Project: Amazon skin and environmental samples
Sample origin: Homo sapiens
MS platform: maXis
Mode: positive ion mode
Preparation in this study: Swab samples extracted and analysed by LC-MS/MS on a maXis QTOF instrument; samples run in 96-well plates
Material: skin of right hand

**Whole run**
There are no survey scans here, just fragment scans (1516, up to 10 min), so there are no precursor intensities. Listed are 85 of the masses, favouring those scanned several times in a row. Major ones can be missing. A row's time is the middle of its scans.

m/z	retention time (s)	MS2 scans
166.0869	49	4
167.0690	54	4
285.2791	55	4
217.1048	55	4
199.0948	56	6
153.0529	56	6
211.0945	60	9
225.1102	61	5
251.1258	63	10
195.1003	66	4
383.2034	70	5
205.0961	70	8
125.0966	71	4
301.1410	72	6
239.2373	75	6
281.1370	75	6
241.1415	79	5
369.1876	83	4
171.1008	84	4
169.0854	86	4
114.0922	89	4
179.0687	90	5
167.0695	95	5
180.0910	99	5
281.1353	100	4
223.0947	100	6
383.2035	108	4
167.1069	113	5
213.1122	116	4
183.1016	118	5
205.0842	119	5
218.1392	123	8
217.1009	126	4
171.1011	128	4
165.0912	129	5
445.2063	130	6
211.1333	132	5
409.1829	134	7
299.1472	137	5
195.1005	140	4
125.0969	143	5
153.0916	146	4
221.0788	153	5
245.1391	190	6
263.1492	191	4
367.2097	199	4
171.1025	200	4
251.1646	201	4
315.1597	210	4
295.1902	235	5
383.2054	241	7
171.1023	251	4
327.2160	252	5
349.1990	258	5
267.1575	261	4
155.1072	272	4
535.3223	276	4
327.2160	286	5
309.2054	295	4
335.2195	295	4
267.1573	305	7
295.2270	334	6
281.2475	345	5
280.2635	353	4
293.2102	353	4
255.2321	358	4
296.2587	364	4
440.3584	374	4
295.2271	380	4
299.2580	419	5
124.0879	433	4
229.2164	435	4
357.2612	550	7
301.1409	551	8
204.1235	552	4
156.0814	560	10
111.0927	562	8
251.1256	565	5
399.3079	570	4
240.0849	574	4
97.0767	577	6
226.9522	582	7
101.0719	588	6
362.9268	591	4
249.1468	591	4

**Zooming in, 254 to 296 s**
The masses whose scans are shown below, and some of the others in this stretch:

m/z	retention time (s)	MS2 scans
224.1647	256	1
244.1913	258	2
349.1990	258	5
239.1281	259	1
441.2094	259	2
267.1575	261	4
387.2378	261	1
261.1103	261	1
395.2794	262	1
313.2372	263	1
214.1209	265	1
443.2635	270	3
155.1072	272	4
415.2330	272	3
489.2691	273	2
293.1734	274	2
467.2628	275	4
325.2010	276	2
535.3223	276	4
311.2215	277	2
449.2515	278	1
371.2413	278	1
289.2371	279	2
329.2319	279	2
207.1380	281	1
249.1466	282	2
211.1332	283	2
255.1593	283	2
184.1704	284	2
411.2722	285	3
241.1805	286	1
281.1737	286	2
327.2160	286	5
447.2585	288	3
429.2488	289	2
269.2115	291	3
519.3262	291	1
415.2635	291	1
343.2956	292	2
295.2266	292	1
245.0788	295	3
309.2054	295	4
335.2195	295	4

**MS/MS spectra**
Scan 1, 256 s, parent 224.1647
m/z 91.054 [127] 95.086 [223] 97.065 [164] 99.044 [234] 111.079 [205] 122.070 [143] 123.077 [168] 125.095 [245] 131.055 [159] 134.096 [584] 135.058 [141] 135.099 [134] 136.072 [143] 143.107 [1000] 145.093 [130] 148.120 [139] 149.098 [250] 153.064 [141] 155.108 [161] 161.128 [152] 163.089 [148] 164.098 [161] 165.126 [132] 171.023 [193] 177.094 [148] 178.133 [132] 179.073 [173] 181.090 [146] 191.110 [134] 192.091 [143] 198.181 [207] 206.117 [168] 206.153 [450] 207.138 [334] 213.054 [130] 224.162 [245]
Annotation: Composition C13H22NO2+; not identified further.

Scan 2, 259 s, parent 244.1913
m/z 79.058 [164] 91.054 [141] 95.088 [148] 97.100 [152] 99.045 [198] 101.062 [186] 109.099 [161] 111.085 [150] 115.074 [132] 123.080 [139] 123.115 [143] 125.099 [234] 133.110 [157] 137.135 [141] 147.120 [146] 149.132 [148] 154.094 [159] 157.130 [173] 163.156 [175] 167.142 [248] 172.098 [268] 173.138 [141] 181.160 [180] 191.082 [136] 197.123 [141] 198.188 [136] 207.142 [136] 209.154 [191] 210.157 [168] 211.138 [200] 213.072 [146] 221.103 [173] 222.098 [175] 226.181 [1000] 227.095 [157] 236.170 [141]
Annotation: Composition C13H26NO3+; not identified further.

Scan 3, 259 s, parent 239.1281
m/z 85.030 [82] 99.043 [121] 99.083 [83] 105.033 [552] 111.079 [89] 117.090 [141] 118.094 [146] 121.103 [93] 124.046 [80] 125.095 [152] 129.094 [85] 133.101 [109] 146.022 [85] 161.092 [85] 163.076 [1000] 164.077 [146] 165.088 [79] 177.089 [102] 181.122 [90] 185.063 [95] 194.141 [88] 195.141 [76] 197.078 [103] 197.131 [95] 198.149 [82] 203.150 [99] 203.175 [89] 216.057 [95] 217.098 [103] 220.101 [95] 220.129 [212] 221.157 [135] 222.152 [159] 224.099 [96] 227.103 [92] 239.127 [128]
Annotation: C13H19O4+; most likely C13H18O4 as [M+H]+. No structure assigned. (p = 0.83).
Ranked candidates for C13H18O4 [M+H]+: 38% 1-(2-hydroxypropoxy)propan-2-yl benzoate, CC(O)COCC(C)OC(=O)c1ccccc1; 10% 1-(1-hydroxypropan-2-yloxy)propan-2-yl benzoate, CC(CO)OCC(C)OC(=O)c1ccccc1; 52% other
Peaks: 239.127: precursor; 181.122: C11H17O2+ loss of C2H2O2; 163.076: C10H11O2+ loss of C3H8O2; 133.101: C10H13+; 125.095: C8H13O+; 117.090: C6H13O2+; 105.033: C7H5O+; 99.043: C5H7O2+

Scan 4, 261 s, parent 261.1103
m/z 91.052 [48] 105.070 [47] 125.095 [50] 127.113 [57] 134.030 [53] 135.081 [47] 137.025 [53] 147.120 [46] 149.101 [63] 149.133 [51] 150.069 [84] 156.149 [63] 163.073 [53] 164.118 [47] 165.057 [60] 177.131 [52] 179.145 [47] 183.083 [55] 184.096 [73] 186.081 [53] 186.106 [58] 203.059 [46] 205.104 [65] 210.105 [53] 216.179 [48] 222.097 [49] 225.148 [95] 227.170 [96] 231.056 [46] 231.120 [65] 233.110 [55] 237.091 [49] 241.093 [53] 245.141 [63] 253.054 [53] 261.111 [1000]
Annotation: Appears at about the same time as scan 3, and together they fit one molecule, C13H18O4, as [M+H]+ there and [M+Na]+ here. That would make the ion C13H18NaO4+.

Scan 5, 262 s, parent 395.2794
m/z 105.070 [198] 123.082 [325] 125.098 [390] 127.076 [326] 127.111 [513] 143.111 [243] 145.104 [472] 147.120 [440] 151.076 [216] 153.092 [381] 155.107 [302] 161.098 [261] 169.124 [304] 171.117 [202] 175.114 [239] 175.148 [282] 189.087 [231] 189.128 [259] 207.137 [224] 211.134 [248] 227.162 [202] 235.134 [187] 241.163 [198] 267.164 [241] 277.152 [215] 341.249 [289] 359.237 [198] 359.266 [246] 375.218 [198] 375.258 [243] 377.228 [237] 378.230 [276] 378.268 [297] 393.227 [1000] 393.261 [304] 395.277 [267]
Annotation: Tentative composition C23H39O5+. A better scan would help confirm this. Some main peaks are unassigned, so the spectrum may be mixed.

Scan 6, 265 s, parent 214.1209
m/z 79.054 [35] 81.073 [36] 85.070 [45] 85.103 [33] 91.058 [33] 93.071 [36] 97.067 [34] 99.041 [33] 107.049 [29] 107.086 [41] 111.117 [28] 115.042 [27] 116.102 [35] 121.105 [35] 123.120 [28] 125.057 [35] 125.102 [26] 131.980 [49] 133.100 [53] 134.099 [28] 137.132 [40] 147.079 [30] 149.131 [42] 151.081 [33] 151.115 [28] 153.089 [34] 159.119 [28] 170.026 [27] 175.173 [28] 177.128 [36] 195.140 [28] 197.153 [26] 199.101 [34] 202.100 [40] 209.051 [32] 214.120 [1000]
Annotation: Composition C12H17NNaO+; not identified further. Another ion of the same compound would help confirm this.

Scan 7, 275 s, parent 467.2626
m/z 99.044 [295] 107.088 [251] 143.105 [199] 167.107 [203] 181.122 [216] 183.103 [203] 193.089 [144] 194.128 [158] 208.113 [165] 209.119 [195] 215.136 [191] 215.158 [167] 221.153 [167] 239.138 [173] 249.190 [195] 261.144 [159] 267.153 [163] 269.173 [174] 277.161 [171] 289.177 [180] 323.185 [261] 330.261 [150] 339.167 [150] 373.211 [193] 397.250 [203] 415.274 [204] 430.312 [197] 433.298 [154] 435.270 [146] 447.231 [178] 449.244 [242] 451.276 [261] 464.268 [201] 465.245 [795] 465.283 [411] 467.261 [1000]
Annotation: Tentative composition C25H39O8+. A better scan would help confirm this.

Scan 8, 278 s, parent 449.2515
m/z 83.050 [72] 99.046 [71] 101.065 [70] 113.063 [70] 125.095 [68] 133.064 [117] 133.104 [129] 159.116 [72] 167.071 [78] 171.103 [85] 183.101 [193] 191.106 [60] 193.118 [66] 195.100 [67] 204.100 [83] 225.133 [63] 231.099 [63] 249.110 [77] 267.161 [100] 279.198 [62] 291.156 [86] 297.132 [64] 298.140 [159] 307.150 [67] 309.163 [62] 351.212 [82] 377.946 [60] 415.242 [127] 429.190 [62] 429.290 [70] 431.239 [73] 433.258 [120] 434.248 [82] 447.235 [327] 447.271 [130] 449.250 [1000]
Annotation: Formula candidates: C20H37N2O9+, score 0.17. Losses from the precursor: H2O to 431.239. By mass alone: 83.050 C5H7O+.

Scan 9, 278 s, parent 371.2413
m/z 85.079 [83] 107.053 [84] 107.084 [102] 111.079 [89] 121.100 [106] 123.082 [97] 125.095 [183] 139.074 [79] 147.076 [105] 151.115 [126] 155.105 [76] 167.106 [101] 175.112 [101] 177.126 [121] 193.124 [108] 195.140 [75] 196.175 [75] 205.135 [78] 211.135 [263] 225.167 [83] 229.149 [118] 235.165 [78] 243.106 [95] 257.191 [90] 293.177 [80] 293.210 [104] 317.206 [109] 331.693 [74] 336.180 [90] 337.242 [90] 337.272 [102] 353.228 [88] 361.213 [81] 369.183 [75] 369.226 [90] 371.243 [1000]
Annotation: Tentative composition C20H35O6+. A better scan would help confirm this.

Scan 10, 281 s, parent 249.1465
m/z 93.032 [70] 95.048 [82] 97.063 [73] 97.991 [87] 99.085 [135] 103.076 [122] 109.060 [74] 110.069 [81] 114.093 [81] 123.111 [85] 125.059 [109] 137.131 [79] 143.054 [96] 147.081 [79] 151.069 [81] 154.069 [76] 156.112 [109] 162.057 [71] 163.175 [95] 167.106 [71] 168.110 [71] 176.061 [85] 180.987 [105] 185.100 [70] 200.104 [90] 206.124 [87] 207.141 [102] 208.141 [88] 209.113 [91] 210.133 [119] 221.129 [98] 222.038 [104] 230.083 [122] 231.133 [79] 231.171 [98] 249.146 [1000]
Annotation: Tentative composition C13H22NaO3+. A better scan would help confirm this.

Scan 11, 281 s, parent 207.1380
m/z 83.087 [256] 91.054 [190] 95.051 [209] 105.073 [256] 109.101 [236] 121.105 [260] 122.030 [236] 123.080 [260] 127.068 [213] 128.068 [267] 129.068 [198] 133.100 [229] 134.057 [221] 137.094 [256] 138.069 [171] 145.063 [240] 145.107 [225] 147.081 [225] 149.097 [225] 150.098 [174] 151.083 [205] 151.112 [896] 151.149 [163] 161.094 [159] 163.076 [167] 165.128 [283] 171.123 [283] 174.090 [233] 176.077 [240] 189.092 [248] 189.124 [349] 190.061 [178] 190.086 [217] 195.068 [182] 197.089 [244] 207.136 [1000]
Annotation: Composition C13H19O2+; not identified further.

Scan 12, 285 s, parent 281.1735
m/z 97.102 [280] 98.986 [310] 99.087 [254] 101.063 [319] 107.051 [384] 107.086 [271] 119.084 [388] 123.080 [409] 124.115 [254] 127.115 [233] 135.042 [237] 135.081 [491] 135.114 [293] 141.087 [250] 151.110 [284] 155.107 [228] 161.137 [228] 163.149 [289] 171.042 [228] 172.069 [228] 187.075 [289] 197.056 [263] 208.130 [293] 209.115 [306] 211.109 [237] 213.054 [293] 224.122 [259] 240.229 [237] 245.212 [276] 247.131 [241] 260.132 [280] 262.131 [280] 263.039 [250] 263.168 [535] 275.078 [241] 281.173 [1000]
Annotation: Tentative composition C16H25O4+. A better scan would help confirm this. Some main peaks are unassigned, so the spectrum may be mixed.

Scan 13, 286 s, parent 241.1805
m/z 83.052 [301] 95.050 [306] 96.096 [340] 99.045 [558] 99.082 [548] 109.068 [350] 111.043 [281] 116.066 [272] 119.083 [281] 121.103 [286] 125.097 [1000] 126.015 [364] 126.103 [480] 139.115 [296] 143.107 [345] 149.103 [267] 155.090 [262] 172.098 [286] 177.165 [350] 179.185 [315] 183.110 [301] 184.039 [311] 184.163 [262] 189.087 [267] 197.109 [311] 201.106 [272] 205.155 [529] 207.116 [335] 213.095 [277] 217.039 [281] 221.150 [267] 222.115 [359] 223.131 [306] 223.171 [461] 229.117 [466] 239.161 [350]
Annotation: Composition C14H25O3+; not identified further. Some main peaks are unassigned, so the spectrum may be mixed.

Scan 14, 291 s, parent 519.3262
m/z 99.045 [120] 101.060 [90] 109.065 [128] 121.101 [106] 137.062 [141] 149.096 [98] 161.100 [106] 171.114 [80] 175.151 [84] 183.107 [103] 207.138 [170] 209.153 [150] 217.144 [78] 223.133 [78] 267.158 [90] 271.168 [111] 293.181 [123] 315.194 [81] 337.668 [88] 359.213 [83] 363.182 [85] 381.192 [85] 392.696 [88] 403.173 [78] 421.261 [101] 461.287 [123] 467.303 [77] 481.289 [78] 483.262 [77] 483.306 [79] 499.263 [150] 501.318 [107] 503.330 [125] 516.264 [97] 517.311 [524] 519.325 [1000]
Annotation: Formula candidates: C25H47N2O9+, score 0.20. Losses from the precursor: 2 H2O to 483.306. By mass alone: 121.101 C9H13+, 99.045 C5H7O2+.

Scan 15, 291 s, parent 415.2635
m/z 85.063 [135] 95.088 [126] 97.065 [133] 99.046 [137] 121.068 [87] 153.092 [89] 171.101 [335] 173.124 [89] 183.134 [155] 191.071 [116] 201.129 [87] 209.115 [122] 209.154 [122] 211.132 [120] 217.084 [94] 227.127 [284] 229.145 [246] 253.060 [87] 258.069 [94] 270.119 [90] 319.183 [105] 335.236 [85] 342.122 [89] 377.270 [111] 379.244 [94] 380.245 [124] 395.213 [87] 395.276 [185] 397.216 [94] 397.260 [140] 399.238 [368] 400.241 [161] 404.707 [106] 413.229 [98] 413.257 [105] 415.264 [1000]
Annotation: Losses from the precursor: 2 H2O to 379.244.

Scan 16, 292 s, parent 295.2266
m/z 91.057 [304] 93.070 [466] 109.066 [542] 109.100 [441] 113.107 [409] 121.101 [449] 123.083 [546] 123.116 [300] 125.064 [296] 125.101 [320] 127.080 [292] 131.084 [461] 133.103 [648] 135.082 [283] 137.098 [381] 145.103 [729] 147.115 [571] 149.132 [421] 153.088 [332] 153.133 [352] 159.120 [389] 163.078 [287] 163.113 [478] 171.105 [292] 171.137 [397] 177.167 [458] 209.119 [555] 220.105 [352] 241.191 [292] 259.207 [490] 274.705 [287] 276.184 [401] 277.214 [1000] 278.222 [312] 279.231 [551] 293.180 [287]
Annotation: Composition C18H31O3+; not identified further. A better scan would help confirm this.

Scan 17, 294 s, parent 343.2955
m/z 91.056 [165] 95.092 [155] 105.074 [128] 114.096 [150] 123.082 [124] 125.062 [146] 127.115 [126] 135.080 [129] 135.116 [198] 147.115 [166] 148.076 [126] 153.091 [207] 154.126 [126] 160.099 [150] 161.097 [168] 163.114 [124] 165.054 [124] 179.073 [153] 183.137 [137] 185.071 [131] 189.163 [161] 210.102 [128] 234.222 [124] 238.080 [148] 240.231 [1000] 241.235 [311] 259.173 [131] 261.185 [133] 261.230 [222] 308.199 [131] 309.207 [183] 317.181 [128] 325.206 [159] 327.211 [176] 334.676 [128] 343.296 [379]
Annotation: Tentative composition C19H39N2O3+. Some main peaks are unassigned, so the spectrum may be mixed.

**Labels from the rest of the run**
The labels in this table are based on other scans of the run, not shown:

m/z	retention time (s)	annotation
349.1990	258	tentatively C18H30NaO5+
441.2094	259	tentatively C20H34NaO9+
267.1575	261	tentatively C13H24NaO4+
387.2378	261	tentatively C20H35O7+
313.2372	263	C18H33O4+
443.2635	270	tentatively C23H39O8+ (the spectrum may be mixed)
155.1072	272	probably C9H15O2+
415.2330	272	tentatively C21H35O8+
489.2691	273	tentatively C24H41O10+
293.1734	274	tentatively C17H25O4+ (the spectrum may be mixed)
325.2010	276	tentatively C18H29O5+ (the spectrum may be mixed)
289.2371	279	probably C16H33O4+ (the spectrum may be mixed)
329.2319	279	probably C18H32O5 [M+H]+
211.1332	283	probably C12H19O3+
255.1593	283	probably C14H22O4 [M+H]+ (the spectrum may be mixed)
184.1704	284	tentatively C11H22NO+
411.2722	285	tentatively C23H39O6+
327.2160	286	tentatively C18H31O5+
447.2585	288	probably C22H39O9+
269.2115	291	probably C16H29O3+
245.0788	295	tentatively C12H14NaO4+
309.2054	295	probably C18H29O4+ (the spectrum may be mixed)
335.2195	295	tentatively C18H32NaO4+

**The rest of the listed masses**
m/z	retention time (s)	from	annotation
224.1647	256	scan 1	probably C13H22NO2+
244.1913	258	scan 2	probably C13H26NO3+
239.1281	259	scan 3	probably C13H18O4 [M+H]+
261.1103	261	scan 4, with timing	probably [M+Na]+ of the molecule that gives 239.1281 (C13H18O4)
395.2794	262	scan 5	tentatively C23H39O5+ (the spectrum may be mixed)
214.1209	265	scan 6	probably C12H17NNaO+
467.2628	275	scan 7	tentatively C25H39O8+
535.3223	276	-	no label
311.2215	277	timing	probably [M+H-H2O]+ of the molecule that gives 329.2319 (C18H32O5)
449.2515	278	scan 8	no label
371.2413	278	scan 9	tentatively C20H35O6+
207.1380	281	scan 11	probably C13H19O2+
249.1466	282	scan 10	tentatively C13H22NaO3+
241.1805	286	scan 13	probably C14H25O3+ (the spectrum may be mixed)
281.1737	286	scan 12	tentatively C16H25O4+ (the spectrum may be mixed)
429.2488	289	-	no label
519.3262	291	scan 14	no label
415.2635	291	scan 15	no label
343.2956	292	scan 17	tentatively C19H39N2O3+ (the spectrum may be mixed)
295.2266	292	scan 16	probably C18H31O3+

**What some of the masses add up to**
- At 259 s, 2 masses probably come from one molecule, C13H18O4: 239.1281 [M+H]+ and 261.1103 [M+Na]+.
- At 279 s, 2 masses probably come from one molecule, C18H32O5: 329.2319 [M+H]+ and 311.2215 [M+H-H2O]+.